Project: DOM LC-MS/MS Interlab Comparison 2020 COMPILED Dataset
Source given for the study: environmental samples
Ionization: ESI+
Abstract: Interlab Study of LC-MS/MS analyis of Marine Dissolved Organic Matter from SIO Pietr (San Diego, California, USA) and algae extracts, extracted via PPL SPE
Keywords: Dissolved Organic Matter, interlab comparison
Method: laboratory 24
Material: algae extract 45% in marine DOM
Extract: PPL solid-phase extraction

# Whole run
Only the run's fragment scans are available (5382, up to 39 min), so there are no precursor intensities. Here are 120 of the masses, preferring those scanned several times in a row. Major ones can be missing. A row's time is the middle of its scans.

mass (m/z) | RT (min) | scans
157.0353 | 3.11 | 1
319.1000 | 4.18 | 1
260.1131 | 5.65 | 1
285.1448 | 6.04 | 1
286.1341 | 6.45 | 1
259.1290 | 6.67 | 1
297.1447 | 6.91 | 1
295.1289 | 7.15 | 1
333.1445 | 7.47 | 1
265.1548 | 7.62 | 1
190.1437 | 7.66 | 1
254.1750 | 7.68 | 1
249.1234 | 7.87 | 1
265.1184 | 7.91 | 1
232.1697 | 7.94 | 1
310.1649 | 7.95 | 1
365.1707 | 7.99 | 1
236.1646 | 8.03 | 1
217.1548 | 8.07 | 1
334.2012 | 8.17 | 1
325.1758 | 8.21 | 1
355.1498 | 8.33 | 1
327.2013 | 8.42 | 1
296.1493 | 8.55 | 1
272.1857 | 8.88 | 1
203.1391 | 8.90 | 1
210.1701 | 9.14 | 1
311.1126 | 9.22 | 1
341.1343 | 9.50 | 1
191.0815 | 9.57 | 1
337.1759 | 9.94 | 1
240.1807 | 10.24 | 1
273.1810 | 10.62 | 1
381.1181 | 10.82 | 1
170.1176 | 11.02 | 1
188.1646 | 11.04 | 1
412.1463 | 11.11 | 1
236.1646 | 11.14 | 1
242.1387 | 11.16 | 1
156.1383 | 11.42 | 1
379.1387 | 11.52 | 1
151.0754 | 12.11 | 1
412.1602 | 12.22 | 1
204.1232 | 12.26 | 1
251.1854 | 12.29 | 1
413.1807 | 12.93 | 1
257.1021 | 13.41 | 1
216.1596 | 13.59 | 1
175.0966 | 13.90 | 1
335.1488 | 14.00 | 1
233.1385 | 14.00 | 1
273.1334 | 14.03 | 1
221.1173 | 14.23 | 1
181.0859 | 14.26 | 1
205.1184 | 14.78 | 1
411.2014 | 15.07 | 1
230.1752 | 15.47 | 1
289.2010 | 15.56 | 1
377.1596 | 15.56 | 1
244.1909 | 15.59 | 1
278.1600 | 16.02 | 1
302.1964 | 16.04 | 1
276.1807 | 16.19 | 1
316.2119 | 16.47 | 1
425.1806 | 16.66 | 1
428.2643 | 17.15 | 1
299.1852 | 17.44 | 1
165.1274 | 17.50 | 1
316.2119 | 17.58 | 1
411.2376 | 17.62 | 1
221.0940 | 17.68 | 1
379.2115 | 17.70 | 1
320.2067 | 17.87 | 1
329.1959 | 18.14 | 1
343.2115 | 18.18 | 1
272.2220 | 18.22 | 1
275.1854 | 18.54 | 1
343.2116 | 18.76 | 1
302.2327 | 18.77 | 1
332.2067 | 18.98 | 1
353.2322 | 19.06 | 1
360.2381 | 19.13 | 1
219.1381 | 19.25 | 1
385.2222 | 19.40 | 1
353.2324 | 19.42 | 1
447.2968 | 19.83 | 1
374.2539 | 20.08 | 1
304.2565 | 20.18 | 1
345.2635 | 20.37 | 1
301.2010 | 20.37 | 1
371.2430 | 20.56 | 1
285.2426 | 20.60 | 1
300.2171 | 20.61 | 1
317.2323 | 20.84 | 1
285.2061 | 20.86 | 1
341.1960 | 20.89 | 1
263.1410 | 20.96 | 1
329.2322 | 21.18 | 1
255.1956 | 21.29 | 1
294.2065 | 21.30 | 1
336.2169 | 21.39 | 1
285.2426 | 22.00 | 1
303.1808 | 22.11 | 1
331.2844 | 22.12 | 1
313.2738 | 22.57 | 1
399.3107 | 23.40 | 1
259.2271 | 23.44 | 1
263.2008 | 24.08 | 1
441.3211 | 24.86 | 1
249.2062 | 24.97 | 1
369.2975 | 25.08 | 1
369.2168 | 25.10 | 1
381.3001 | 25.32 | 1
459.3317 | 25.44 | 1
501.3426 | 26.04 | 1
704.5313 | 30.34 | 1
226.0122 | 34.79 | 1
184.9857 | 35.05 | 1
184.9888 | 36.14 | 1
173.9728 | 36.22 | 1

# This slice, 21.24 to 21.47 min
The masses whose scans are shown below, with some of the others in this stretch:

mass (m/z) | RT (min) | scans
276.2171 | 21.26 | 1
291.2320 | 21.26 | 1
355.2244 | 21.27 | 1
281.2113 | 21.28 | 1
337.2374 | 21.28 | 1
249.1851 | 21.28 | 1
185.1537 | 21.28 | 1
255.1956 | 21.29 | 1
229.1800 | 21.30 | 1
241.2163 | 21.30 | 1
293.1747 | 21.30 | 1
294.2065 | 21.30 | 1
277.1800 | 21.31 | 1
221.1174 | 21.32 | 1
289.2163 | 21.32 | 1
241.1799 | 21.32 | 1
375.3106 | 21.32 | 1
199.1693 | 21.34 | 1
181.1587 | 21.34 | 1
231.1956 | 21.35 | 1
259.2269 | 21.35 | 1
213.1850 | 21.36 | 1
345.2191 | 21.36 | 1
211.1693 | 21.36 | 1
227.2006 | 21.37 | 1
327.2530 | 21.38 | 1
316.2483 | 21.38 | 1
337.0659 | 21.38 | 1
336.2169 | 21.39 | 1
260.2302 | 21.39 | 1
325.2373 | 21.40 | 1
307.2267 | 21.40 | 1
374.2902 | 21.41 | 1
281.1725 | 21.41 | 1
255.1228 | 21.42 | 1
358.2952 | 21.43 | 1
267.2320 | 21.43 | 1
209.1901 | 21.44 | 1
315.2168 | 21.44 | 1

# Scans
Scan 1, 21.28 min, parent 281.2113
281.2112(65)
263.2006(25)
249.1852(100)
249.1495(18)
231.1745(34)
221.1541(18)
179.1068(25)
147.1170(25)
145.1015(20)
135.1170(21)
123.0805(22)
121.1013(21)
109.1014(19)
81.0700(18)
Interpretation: Composition C17H29O3+; not identified further.
Peaks: 81.0700 = C6H9+ | 109.1014 = C8H13+ loss of C9H16O3 | 121.1013 = C9H13+ loss of C8H16O3 | 123.0805 = C8H11O+ loss of C9H18O2 | 135.1170 = C10H15+ loss of C7H14O3 | 145.1015 = C11H13+ | 147.1170 = C11H15+ loss of C6H14O3 | 179.1068 = C11H15O2+ loss of C6H14O | 221.1541 = C14H21O2+ loss of C3H8O | 231.1745 = C16H23O+ | 249.1852 = C16H25O2+ loss of CH4O | 263.2006 = C17H27O2+ loss of H2O | 281.2112 = precursor

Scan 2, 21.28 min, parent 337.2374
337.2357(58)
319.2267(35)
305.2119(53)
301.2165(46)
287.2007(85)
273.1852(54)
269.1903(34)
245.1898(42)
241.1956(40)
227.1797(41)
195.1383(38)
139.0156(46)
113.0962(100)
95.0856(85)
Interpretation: Composition C20H33O4+; not identified further.
Peaks: 95.0856 = C7H11+ | 113.0962 = C7H13O+ | 195.1383 = C12H19O2+ loss of C8H14O2 | 227.1797 = C17H23+ | 241.1956 = C18H25+ | 245.1898 = C17H25O+ loss of C3H8O3 | 269.1903 = C19H25O+ | 273.1852 = C18H25O2+ | 287.2007 = C19H27O2+ | 301.2165 = C20H29O2+ loss of 2 H2O | 305.2119 = C19H29O3+ loss of CH4O | 319.2267 = C20H31O3+ loss of H2O | 337.2357 = precursor

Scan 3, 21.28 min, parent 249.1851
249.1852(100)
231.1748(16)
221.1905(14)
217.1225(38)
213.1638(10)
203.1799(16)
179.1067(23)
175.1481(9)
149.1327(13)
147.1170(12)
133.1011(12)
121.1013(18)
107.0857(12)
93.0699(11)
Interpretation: Composition C16H25O2+; not identified further.
Peaks: 93.0699 = C7H9+ loss of C9H16O2 | 107.0857 = C8H11+ loss of C8H14O2 | 121.1013 = C9H13+ loss of C7H12O2 | 133.1011 = C10H13+ loss of C6H12O2 | 147.1170 = C11H15+ loss of C5H10O2 | 149.1327 = C11H17+ loss of C5H8O2 | 175.1481 = C13H19+ loss of C3H6O2 | 179.1067 = C11H15O2+ loss of C5H10 | 203.1799 = C15H23+ loss of CH2O2 | 213.1638 = C16H21+ loss of 2 H2O | 221.1905 = C15H25O+ loss of CO | 231.1748 = C16H23O+ loss of H2O | 249.1852 = precursor

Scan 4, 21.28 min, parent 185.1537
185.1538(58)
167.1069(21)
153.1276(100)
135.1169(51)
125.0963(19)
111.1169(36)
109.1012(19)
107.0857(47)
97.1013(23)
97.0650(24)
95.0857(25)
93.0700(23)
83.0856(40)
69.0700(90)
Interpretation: Composition C11H21O2+; not identified further.
Peaks: 69.0700 = C5H9+ loss of C6H12O2 | 83.0856 = C6H11+ loss of C5H10O2 | 93.0700 = C7H9+ | 95.0857 = C7H11+ loss of C4H10O2 | 97.0650 = C6H9O+ loss of C5H12O | 97.1013 = C7H13+ loss of C4H8O2 | 107.0857 = C8H11+ | 109.1012 = C8H13+ loss of C3H8O2 | 111.1169 = C8H15+ loss of C3H6O2 | 125.0963 = C8H13O+ loss of C3H8O | 135.1169 = C10H15+ | 153.1276 = C10H17O+ loss of CH4O | 185.1538 = precursor

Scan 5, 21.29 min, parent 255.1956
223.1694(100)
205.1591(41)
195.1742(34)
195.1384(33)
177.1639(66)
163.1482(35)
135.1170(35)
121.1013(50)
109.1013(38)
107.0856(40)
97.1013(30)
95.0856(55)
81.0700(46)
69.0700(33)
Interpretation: Composition C15H27O3+; not identified further.
Peaks: 69.0700 = C5H9+ loss of C10H18O3 | 81.0700 = C6H9+ loss of C9H18O3 | 95.0856 = C7H11+ loss of C8H16O3 | 97.1013 = C7H13+ loss of C8H14O3 | 107.0856 = C8H11+ loss of C7H16O3 | 109.1013 = C8H13+ loss of C7H14O3 | 121.1013 = C9H13+ loss of C6H14O3 | 135.1170 = C10H15+ loss of C5H12O3 | 163.1482 = C12H19+ loss of C3H8O3 | 177.1639 = C13H21+ loss of C2H6O3 | 195.1384 = C12H19O2+ loss of C3H8O | 195.1742 = C13H23O+ loss of C2H4O2 | 205.1591 = C14H21O+ | 223.1694 = C14H23O2+ loss of CH4O

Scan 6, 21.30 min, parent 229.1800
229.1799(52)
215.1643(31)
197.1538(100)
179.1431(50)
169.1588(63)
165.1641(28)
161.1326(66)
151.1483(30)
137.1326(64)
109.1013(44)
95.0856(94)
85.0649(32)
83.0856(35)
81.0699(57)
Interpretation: Likely formula C13H24O3 ([M+H]+, ion C13H25O3+).
Peaks: 81.0699 = C6H9+ loss of C7H16O3 | 83.0856 = C6H11+ loss of C7H14O3 | 85.0649 = C5H9O+ loss of C8H16O2 | 95.0856 = C7H11+ loss of C6H14O3 | 109.1013 = C8H13+ loss of C5H12O3 | 137.1326 = C10H17+ loss of C3H8O3 | 151.1483 = C11H19+ loss of C2H6O3 | 161.1326 = C12H17+ | 165.1641 = C12H21+ loss of CH2O2 + H2O | 169.1588 = C11H21O+ loss of C2H4O2 | 179.1431 = C12H19O+ | 197.1538 = C12H21O2+ loss of CH4O | 215.1643 = C12H23O3+ loss of CH2 | 229.1799 = precursor

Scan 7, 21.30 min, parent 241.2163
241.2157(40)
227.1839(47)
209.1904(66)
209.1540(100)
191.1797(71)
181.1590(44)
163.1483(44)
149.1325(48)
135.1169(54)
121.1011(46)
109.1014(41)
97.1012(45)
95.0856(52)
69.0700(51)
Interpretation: Likely formula C15H28O2 ([M+H]+, ion C15H29O2+).
Peaks: 69.0700 = C5H9+ loss of C10H20O2 | 95.0856 = C7H11+ loss of C8H18O2 | 97.1012 = C7H13+ loss of C8H16O2 | 109.1014 = C8H13+ loss of C7H16O2 | 121.1011 = C9H13+ | 163.1483 = C12H19+ | 181.1590 = C12H21O+ loss of C3H8O | 191.1797 = C14H23+ | 209.1904 = C14H25O+ loss of CH4O | 241.2157 = precursor

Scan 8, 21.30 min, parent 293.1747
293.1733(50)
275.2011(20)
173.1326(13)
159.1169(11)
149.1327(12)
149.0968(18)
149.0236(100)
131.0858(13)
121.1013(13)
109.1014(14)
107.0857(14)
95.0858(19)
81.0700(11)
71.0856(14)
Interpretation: Likely formula C17H24O4 ([M+H]+, ion C17H25O4+).
Peaks: 71.0856 = C5H11+ | 81.0700 = C6H9+ | 95.0858 = C7H11+ loss of C10H14O4 | 107.0857 = C8H11+ loss of C9H14O4 | 109.1014 = C8H13+ loss of C9H12O4 | 121.1013 = C9H13+ loss of C8H12O4 | 131.0858 = C10H11+ loss of C7H14O4 | 149.0236 = C8H5O3+ loss of C9H20O | 149.0968 = C10H13O+ loss of C7H12O3 | 149.1327 = C11H17+ loss of C6H8O4 | 159.1169 = C12H15+ loss of C5H10O4 | 173.1326 = C13H17+ loss of C4H8O4 | 293.1733 = precursor

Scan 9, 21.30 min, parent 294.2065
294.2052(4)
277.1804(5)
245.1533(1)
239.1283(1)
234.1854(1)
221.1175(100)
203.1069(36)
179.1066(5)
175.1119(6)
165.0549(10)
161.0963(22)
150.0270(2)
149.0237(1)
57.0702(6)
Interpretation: Composition C17H28NO3+; not identified further. Class: Benzene and substituted derivatives.
Peaks: 57.0702 = C4H9+ | 161.0963 = C11H13O+ loss of C6H15NO2 | 165.0549 = C9H9O3+ loss of C8H19N | 175.1119 = C12H15O+ loss of C5H13NO2 | 179.1066 = C11H15O2+ loss of C6H13NO | 221.1175 = C13H17O3+ loss of C4H11N | 277.1804 = C17H25O3+ loss of NH3 | 294.2052 = precursor

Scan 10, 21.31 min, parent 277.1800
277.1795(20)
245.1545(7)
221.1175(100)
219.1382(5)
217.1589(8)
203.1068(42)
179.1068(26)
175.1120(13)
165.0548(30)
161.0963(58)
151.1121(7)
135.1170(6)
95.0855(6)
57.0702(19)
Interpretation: Composition C17H25O3+; not identified further.
Peaks: 57.0702 = C4H9+ | 95.0855 = C7H11+ loss of C10H14O3 | 135.1170 = C10H15+ loss of C7H10O3 | 151.1121 = C10H15O+ loss of C7H10O2 | 161.0963 = C11H13O+ loss of C6H12O2 | 165.0548 = C9H9O3+ loss of C8H16 | 175.1120 = C12H15O+ loss of C5H10O2 | 179.1068 = C11H15O2+ loss of C6H10O | 203.1068 = C13H15O2+ loss of C4H10O | 217.1589 = C15H21O+ loss of C2H4O2 | 219.1382 = C14H19O2+ loss of C3H6O | 221.1175 = C13H17O3+ loss of C4H8 | 245.1545 = C16H21O2+ loss of CH4O | 277.1795 = precursor

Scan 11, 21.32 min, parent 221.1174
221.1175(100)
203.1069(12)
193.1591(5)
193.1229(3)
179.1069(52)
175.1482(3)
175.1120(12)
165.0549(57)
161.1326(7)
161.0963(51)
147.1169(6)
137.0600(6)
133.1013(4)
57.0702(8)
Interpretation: Composition C13H17O3+; not identified further.
Peaks: 57.0702 = C4H9+ loss of C9H8O3 | 133.1013 = C10H13+ loss of C3H4O3 | 137.0600 = C8H9O2+ loss of C5H8O | 147.1169 = C11H15+ loss of C2H2O3 | 161.0963 = C11H13O+ loss of C2H4O2 | 165.0549 = C9H9O3+ loss of C4H8 | 175.1120 = C12H15O+ loss of CH2O2 | 179.1069 = C11H15O2+ loss of C2H2O | 193.1229 = C12H17O2+ loss of CO | 203.1069 = C13H15O2+ loss of H2O | 221.1175 = precursor

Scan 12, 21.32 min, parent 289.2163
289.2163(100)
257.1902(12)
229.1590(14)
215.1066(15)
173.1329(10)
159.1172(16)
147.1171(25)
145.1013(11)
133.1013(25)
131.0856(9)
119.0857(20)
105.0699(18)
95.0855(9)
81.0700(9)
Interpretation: Composition C19H29O2+; not identified further.
Peaks: 81.0700 = C6H9+ | 95.0855 = C7H11+ loss of C12H18O2 | 105.0699 = C8H9+ loss of C11H20O2 | 119.0857 = C9H11+ loss of C10H18O2 | 131.0856 = C10H11+ loss of C9H18O2 | 133.1013 = C10H13+ loss of C9H16O2 | 145.1013 = C11H13+ loss of C8H16O2 | 147.1171 = C11H15+ loss of C8H14O2 | 159.1172 = C12H15+ loss of C7H14O2 | 173.1329 = C13H17+ loss of C6H12O2 | 229.1590 = C16H21O+ loss of C3H8O | 257.1902 = C18H25O+ loss of CH4O | 289.2163 = precursor

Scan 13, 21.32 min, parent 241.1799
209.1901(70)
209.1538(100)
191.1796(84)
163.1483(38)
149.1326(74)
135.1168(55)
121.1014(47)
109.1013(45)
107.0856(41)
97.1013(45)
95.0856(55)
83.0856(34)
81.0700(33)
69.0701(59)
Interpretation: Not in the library, but it fragments like FA 14:1 offset by +13.9793 = +O -H2. So [M+H]+ of C14H24O3. The link is tentative.
Peaks: 69.0701 = C5H9+ loss of C9H16O3 | 81.0700 = C6H9+ loss of C8H16O3 | 83.0856 = C6H11+ loss of C8H14O3 | 95.0856 = C7H11+ loss of C7H14O3 | 97.1013 = C7H13+ loss of C7H12O3 | 107.0856 = C8H11+ loss of C6H14O3 | 109.1013 = C8H13+ loss of C6H12O3 | 121.1014 = C9H13+ loss of C5H12O3 | 135.1168 = C10H15+ loss of C4H10O3 | 149.1326 = C11H17+ loss of C3H8O3

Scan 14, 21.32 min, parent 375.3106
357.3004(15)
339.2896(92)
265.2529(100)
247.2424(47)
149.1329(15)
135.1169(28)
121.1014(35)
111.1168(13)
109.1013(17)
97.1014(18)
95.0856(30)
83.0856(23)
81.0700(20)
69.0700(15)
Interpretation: Likely the lipid MG 18:0;O (C21H42O5, [M+H]+).
Peaks: 69.0700 = C5H9+ | 81.0700 = C6H9+ | 83.0856 = C6H11+ | 95.0856 = C7H11+ | 97.1014 = C7H13+ | 109.1013 = C8H13+ | 111.1168 = C8H15+ | 121.1014 = C9H13+ | 135.1169 = C10H15+ | 149.1329 = C11H17+ | 247.2424 = C18H31+ | 265.2529 = C18H33O+ | 339.2896 = C21H39O3+ loss of 2 H2O | 357.3004 = C21H41O4+ loss of H2O

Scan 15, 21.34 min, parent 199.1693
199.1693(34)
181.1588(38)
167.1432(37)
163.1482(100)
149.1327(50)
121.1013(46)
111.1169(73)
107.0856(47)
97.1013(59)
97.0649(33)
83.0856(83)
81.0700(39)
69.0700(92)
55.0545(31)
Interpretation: Composition C12H23O2+; not identified further.
Peaks: 55.0545 = C4H7+ loss of C8H16O2 | 69.0700 = C5H9+ loss of C7H14O2 | 81.0700 = C6H9+ loss of C6H14O2 | 83.0856 = C6H11+ loss of C6H12O2 | 97.0649 = C6H9O+ loss of C6H14O | 97.1013 = C7H13+ loss of C5H10O2 | 107.0856 = C8H11+ | 111.1169 = C8H15+ loss of C4H8O2 | 121.1013 = C9H13+ | 149.1327 = C11H17+ | 163.1482 = C12H19+ loss of 2 H2O | 167.1432 = C11H19O+ loss of CH4O | 181.1588 = C12H21O+ loss of H2O | 199.1693 = precursor

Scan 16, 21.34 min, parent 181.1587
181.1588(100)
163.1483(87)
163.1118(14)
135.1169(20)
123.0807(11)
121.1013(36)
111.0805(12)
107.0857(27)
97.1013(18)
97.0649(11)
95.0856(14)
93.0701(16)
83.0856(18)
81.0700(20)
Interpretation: Composition C12H21O+; not identified further.
Peaks: 81.0700 = C6H9+ loss of C6H12O | 83.0856 = C6H11+ loss of C6H10O | 93.0701 = C7H9+ loss of C5H12O | 95.0856 = C7H11+ loss of C5H10O | 97.0649 = C6H9O+ loss of C6H12 | 97.1013 = C7H13+ loss of C5H8O | 107.0857 = C8H11+ loss of C4H10O | 111.0805 = C7H11O+ loss of C5H10 | 121.1013 = C9H13+ loss of C3H8O | 123.0807 = C8H11O+ loss of C4H10 | 135.1169 = C10H15+ loss of C2H6O | 163.1483 = C12H19+ loss of H2O | 181.1588 = precursor

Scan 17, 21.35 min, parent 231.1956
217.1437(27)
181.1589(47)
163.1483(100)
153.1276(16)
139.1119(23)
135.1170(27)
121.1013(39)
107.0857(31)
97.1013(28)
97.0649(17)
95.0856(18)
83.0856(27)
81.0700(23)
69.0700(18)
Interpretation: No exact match. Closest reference: 12-Hydroxy lauric acid, O=C(O)CCCCCCCCCCCO ([M+H]+ 217.1798), shifted by +14.0157 (+CH2). Likely C13H26O3, observed as [M+H]+. Likely change: one more CH2 (methylated form or homolog). The link is tentative.
Peaks: 69.0700 = C5H9+ loss of C8H18O3 | 81.0700 = C6H9+ | 83.0856 = C6H11+ loss of C7H16O3 | 95.0856 = C7H11+ | 97.0649 = C6H9O+ | 97.1013 = C7H13+ loss of C6H14O3 | 107.0857 = C8H11+ | 121.1013 = C9H13+ | 135.1170 = C10H15+ | 153.1276 = C10H17O+ | 163.1483 = C12H19+ | 181.1589 = C12H21O+

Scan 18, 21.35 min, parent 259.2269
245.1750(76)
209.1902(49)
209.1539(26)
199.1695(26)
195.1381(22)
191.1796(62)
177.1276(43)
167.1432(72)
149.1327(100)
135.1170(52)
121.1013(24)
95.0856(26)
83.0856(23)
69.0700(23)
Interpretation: Likely formula C15H30O3 ([M+H]+, ion C15H31O3+).
Peaks: 69.0700 = C5H9+ loss of C10H22O3 | 83.0856 = C6H11+ loss of C9H20O3 | 95.0856 = C7H11+ | 121.1013 = C9H13+ | 135.1170 = C10H15+ | 191.1796 = C14H23+ | 199.1695 = C12H23O2+ loss of C3H8O | 209.1902 = C14H25O+

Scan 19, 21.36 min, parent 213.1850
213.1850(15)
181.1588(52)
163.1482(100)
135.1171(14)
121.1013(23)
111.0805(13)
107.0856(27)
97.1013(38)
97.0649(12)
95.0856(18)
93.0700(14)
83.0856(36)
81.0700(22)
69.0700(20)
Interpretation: Level 3: related to the [M+H-H2O]+ ion of 12-Hydroxy lauric acid, O=C(O)CCCCCCCCCCCO, with +CH2 (+14.0157 Da). Ion formula C13H25O2+. Most simply one more CH2 (methylated form or homolog), position undetermined. The scaffold is a hypothesis.
Peaks: 69.0700 = C5H9+ loss of C8H16O2 | 81.0700 = C6H9+ loss of C7H16O2 | 83.0856 = C6H11+ loss of C7H14O2 | 93.0700 = C7H9+ | 95.0856 = C7H11+ loss of C6H14O2 | 97.0649 = C6H9O+ loss of C7H16O | 97.1013 = C7H13+ loss of C6H12O2 | 107.0856 = C8H11+ | 111.0805 = C7H11O+ loss of C6H14O | 135.1171 = C10H15+ | 163.1482 = C12H19+ | 181.1588 = C12H21O+ loss of CH4O | 213.1850 = precursor

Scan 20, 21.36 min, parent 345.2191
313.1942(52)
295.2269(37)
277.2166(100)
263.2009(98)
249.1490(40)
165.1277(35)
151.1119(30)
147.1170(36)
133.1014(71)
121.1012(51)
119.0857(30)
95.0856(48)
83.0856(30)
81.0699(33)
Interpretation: Precursor loses CH4O to 313.1942. By mass alone: 165.1277 C11H17O+, 151.1119 C10H15O+, 147.1170 C11H15+, 133.1014 C10H13+, 121.1012 C9H13+, 119.0857 C9H11+, 95.0856 C7H11+, 83.0856 C6H11+, 81.0699 C6H9+. Tentative formulas, best first: C18H34O4P+, score 0.25; C20H34KO2+, score 0.11.

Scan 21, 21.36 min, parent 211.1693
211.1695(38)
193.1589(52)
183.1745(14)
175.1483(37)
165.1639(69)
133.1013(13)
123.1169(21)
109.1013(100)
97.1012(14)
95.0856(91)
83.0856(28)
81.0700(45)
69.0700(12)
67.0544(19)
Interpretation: Composition C13H23O2+; not identified further.
Peaks: 67.0544 = C5H7+ loss of C8H16O2 | 69.0700 = C5H9+ loss of C8H14O2 | 81.0700 = C6H9+ loss of C7H14O2 | 83.0856 = C6H11+ loss of C7H12O2 | 95.0856 = C7H11+ loss of C6H12O2 | 97.1012 = C7H13+ loss of C6H10O2 | 109.1013 = C8H13+ loss of C5H10O2 | 123.1169 = C9H15+ loss of C4H8O2 | 133.1013 = C10H13+ | 165.1639 = C12H21+ loss of CH2O2 | 175.1483 = C13H19+ loss of 2 H2O | 183.1745 = C12H23O+ loss of CO | 193.1589 = C13H21O+ loss of H2O | 211.1695 = precursor

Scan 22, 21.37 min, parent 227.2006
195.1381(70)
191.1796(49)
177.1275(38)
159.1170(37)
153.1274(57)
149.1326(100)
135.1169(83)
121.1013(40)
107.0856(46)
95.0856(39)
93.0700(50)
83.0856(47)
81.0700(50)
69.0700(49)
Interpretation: Composition C14H27O2+; not identified further.
Peaks: 69.0700 = C5H9+ loss of C9H18O2 | 81.0700 = C6H9+ loss of C8H18O2 | 83.0856 = C6H11+ loss of C8H16O2 | 93.0700 = C7H9+ | 95.0856 = C7H11+ loss of C7H16O2 | 107.0856 = C8H11+ | 121.1013 = C9H13+ | 149.1326 = C11H17+ | 153.1274 = C10H17O+ loss of C4H10O | 191.1796 = C14H23+ loss of 2 H2O

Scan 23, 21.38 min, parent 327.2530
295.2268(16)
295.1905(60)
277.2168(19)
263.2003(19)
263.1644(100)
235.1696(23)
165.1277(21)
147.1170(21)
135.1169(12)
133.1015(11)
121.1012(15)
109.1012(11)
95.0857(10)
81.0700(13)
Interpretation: Likely formula C19H34O4 ([M+H]+, ion C19H35O4+).

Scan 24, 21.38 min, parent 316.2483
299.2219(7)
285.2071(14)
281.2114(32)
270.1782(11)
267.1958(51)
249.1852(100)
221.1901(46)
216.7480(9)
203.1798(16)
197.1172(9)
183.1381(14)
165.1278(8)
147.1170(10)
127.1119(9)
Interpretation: Composition C17H34NO4+; not identified further.
Peaks: 127.1119 = C8H15O+ loss of C9H19NO3 | 147.1170 = C11H15+ | 165.1278 = C11H17O+ | 183.1381 = C11H19O2+ loss of C6H15NO2 | 203.1798 = C15H23+ | 221.1901 = C15H25O+ | 249.1852 = C16H25O2+ | 267.1958 = C16H27O3+ | 281.2114 = C17H29O3+ loss of H2O + NH3 | 285.2071 = C16H29O4+ loss of CH5N | 299.2219 = C17H31O4+ loss of NH3

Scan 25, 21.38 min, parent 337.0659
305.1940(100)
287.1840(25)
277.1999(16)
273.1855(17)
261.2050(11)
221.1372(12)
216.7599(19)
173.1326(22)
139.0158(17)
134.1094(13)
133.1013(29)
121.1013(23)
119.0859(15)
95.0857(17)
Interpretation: By mass alone: 133.1013 C10H13+, 121.1013 C9H13+, 119.0859 C9H11+, 95.0857 C7H11+.

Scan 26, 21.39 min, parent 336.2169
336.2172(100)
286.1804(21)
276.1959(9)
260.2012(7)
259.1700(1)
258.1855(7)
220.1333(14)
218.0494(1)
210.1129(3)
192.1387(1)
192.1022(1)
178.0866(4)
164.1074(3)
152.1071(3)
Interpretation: Likely formula C19H29NO4 ([M+H]+, ion C19H30NO4+).
Peaks: 152.1071 = C9H14NO+ loss of C10H16O3 | 164.1074 = C10H14NO+ loss of C9H16O3 | 178.0866 = C10H12NO2+ loss of C9H18O2 | 192.1022 = C11H14NO2+ loss of C8H16O2 | 192.1387 = C12H18NO+ loss of C7H12O3 | 210.1129 = C11H16NO3+ loss of C8H14O | 220.1333 = C13H18NO2+ loss of C6H12O2 | 258.1855 = C17H24NO+ loss of C2H6O3 | 259.1700 = C17H23O2+ loss of C2H7NO2 | 260.2012 = C17H26NO+ loss of C2H4O3 | 276.1959 = C17H26NO2+ loss of C2H4O2 | 286.1804 = C18H24NO2+ | 336.2172 = precursor
Structure candidates for C19H29NO4 [M+H]+, most likely first: methyl 7-[5-(3-oxooct-1-enyl)-1,3-oxazol-4-yl]heptanoate, CCCCCC(=O)C=Cc1ocnc1CCCCCCC(=O)OC: 0.07 | CCCC(=O)C1=C(N2CCCCC2)CC(C)(C)C(C(=O)OC)C1=O: 0.04 | something else: 0.89

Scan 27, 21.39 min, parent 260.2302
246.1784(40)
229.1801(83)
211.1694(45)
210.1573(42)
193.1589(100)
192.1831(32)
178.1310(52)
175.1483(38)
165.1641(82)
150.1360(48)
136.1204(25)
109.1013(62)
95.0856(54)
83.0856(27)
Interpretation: Likely formula C15H30O3 ([M+H]+, ion C15H31O3+). What was isolated is the M+1 isotope of that ion.

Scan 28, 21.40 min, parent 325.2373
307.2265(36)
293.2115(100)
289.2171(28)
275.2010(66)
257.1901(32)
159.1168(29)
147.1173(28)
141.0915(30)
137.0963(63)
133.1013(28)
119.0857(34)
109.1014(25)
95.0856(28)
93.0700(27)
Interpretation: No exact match. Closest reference: FA 18:2;O3 ([M+H-H2O]+ 311.2217), shifted by +14.0157 (+CH2). Ion formula C19H33O4+. The scaffold is a hypothesis.
Peaks: 93.0700 = C7H9+ | 95.0856 = C7H11+ | 109.1014 = C8H13+ | 119.0857 = C9H11+ | 133.1013 = C10H13+ loss of C9H20O4 | 137.0963 = C9H13O+ loss of C10H20O3 | 147.1173 = C11H15+ loss of C8H18O4 | 159.1168 = C12H15+ | 257.1901 = C18H25O+ | 275.2010 = C18H27O2+ | 289.2171 = C19H29O2+ loss of 2 H2O | 293.2115 = C18H29O3+ loss of CH4O | 307.2265 = C19H31O3+ loss of H2O

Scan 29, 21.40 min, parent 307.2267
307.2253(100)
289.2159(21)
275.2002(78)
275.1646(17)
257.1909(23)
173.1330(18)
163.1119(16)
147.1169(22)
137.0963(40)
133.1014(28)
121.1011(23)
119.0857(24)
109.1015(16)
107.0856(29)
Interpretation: Composition C19H31O3+; not identified further.
Peaks: 107.0856 = C8H11+ | 109.1015 = C8H13+ loss of C11H18O3 | 119.0857 = C9H11+ loss of C10H20O3 | 121.1011 = C9H13+ loss of C10H18O3 | 133.1014 = C10H13+ loss of C9H18O3 | 137.0963 = C9H13O+ loss of C10H18O2 | 147.1169 = C11H15+ loss of C8H16O3 | 163.1119 = C11H15O+ loss of C8H16O2 | 173.1330 = C13H17+ loss of C6H14O3 | 257.1909 = C18H25O+ | 275.2002 = C18H27O2+ loss of CH4O | 289.2159 = C19H29O2+ loss of H2O | 307.2253 = precursor

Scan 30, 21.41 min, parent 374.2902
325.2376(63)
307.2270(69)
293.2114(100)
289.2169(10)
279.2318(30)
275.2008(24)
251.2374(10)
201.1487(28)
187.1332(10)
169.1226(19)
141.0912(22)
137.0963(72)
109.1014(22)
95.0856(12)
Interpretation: Likely formula C20H36O5 ([M+NH4]+, ion C20H40NO5+).
Peaks: 95.0856 = C7H11+ | 109.1014 = C8H13+ | 137.0963 = C9H13O+ | 141.0912 = C8H13O2+ | 169.1226 = C10H17O2+ | 187.1332 = C10H19O3+ loss of C10H21NO2 | 201.1487 = C11H21O3+ loss of C9H19NO2 | 251.2374 = C17H31O+ loss of C3H9NO4 | 275.2008 = C18H27O2+ | 279.2318 = C18H31O2+ | 289.2169 = C19H29O2+ | 293.2114 = C18H29O3+ | 307.2270 = C19H31O3+ | 325.2376 = C19H33O4+

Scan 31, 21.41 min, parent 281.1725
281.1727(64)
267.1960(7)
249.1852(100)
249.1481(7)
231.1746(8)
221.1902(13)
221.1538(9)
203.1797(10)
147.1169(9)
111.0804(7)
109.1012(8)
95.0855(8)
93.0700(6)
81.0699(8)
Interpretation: Tentative composition C14H26NaO4+. Much of the strong signal is not assigned to this ion.

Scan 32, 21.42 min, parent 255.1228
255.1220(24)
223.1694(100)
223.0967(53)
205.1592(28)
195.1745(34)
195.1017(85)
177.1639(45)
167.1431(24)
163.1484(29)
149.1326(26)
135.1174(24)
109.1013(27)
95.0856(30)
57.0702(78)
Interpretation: Likely formula C13H18O5 ([M+H]+, ion C13H19O5+).
Peaks: 57.0702 = C4H9+ loss of C9H10O5 | 95.0856 = C7H11+ loss of C6H8O5 | 109.1013 = C8H13+ loss of C5H6O5 | 135.1174 = C10H15+ loss of C3H4O5 | 149.1326 = C11H17+ loss of C2H2O5 | 167.1431 = C11H19O+ loss of C2O4 | 195.1017 = C11H15O3+ loss of C2H4O2 | 223.0967 = C12H15O4+ loss of CH4O | 255.1220 = precursor

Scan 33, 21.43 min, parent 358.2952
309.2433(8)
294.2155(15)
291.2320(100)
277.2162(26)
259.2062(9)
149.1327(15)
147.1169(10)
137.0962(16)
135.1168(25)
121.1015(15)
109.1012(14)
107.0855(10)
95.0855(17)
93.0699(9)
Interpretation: Tentative composition C20H40NO4+.
Peaks: 93.0699 = C7H9+ | 95.0855 = C7H11+ | 107.0855 = C8H11+ | 109.1012 = C8H13+ | 121.1015 = C9H13+ | 135.1168 = C10H15+ | 137.0962 = C9H13O+ | 147.1169 = C11H15+ | 149.1327 = C11H17+ | 259.2062 = C18H27O+ | 277.2162 = C18H29O2+ | 291.2320 = C19H31O2+ | 309.2433 = C19H33O3+

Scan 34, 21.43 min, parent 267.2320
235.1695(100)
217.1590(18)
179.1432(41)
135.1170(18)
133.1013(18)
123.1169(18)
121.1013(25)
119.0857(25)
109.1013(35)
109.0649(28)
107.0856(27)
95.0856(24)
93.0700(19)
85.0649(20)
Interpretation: Likely formula C17H30O2 ([M+H]+, ion C17H31O2+).
Peaks: 85.0649 = C5H9O+ loss of C12H22O | 93.0700 = C7H9+ loss of C10H22O2 | 95.0856 = C7H11+ loss of C10H20O2 | 107.0856 = C8H11+ loss of C9H20O2 | 109.0649 = C7H9O+ loss of C10H22O | 109.1013 = C8H13+ loss of C9H18O2 | 119.0857 = C9H11+ | 121.1013 = C9H13+ loss of C8H18O2 | 123.1169 = C9H15+ loss of C8H16O2 | 133.1013 = C10H13+ | 135.1170 = C10H15+ loss of C7H16O2 | 179.1432 = C12H19O+ loss of C5H12O

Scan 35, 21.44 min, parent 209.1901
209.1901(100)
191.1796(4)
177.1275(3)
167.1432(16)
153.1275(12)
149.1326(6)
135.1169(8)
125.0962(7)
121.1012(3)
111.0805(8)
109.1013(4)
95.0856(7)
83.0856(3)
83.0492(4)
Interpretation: Composition C14H25O+; not identified further.
Peaks: 83.0492 = C5H7O+ loss of C9H18 | 83.0856 = C6H11+ loss of C8H14O | 95.0856 = C7H11+ loss of C7H14O | 109.1013 = C8H13+ loss of C6H12O | 111.0805 = C7H11O+ loss of C7H14 | 121.1012 = C9H13+ loss of C5H12O | 125.0962 = C8H13O+ loss of C6H12 | 135.1169 = C10H15+ loss of C4H10O | 149.1326 = C11H17+ loss of C3H8O | 153.1275 = C10H17O+ loss of C4H8 | 167.1432 = C11H19O+ loss of C3H6 | 191.1796 = C14H23+ loss of H2O | 209.1901 = precursor

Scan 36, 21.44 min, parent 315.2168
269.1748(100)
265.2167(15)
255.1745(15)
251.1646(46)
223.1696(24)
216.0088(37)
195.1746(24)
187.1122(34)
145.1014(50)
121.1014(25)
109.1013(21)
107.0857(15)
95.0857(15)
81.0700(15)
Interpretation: Likely formula C17H30O5 ([M+H]+, ion C17H31O5+).
Peaks: 81.0700 = C6H9+ | 95.0857 = C7H11+ | 107.0857 = C8H11+ | 109.1013 = C8H13+ | 121.1014 = C9H13+ loss of C8H18O5 | 145.1014 = C11H13+ | 195.1746 = C13H23O+ loss of C4H8O4 | 223.1696 = C14H23O2+ loss of C3H8O3 | 251.1646 = C15H23O3+ | 269.1748 = C15H25O4+ loss of C2H6O

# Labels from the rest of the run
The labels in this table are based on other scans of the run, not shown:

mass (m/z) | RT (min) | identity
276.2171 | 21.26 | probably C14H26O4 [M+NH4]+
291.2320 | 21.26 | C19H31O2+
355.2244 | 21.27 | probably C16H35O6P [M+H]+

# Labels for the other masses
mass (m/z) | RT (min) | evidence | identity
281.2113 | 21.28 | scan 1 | C17H29O3+
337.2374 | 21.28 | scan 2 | C20H33O4+
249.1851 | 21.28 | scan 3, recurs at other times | C16H25O2+ (perhaps background, or a peak's tail)
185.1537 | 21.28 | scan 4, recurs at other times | C11H21O2+ (perhaps background, or a peak's tail)
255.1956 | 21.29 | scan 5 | C15H27O3+
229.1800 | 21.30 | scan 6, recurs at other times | probably C13H24O3 [M+H]+ (perhaps background, or a peak's tail)
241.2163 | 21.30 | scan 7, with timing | probably [M+H-H2O]+ of the molecule that gives 259.2269 (C15H30O3)
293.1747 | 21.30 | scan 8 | probably C17H24O4 [M+H]+
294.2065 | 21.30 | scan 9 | C17H28NO3+
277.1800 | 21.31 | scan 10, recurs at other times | C17H25O3+ (perhaps background, or a peak's tail)
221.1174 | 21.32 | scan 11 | C13H17O3+
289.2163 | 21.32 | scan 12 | C19H29O2+
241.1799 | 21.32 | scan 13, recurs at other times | probably C14H24O3 [M+H]+ (perhaps background, or a peak's tail)
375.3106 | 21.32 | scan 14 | likely MG 18:0;O, C21H42O5 [M+H]+
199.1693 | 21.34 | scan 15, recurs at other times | C12H23O2+ (perhaps background, or a peak's tail)
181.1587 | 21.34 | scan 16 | C12H21O+
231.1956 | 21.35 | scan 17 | probably C13H26O3 [M+H]+
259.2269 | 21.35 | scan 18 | probably C15H30O3 [M+H]+
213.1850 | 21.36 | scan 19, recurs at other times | C13H25O2+ (perhaps background, or a peak's tail)
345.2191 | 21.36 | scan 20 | unknown
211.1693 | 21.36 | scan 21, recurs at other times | C13H23O2+ (perhaps background, or a peak's tail)
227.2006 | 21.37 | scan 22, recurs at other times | C14H27O2+ (perhaps background, or a peak's tail)
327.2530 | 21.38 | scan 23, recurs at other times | probably C19H34O4 [M+H]+ (perhaps background, or a peak's tail)
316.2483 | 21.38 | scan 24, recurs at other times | C17H34NO4+ (perhaps background, or a peak's tail)
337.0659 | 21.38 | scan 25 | unknown
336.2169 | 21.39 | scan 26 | probably C19H29NO4 [M+H]+
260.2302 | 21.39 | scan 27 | perhaps an isotope peak of C15H31O3+
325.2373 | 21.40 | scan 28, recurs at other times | C19H33O4+ (perhaps background, or a peak's tail)
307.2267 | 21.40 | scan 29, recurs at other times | C19H31O3+ (perhaps background, or a peak's tail)
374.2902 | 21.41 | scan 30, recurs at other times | probably C20H36O5 [M+NH4]+ (perhaps background, or a peak's tail)
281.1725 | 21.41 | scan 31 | tentatively C14H26NaO4+ (the spectrum may be mixed)
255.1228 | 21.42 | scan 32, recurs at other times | probably C13H18O5 [M+H]+ (perhaps background, or a peak's tail)
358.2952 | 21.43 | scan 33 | tentatively C20H40NO4+
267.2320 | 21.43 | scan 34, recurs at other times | probably C17H30O2 [M+H]+ (perhaps background, or a peak's tail)
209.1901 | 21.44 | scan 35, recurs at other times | C14H25O+ (perhaps background, or a peak's tail)
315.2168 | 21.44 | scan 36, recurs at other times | probably C17H30O5 [M+H]+ (perhaps background, or a peak's tail)

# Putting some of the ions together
- At 21.35 min, 2 masses probably come from one molecule, C15H30O3: 259.2269 [M+H]+ and 241.2163 [M+H-H2O]+.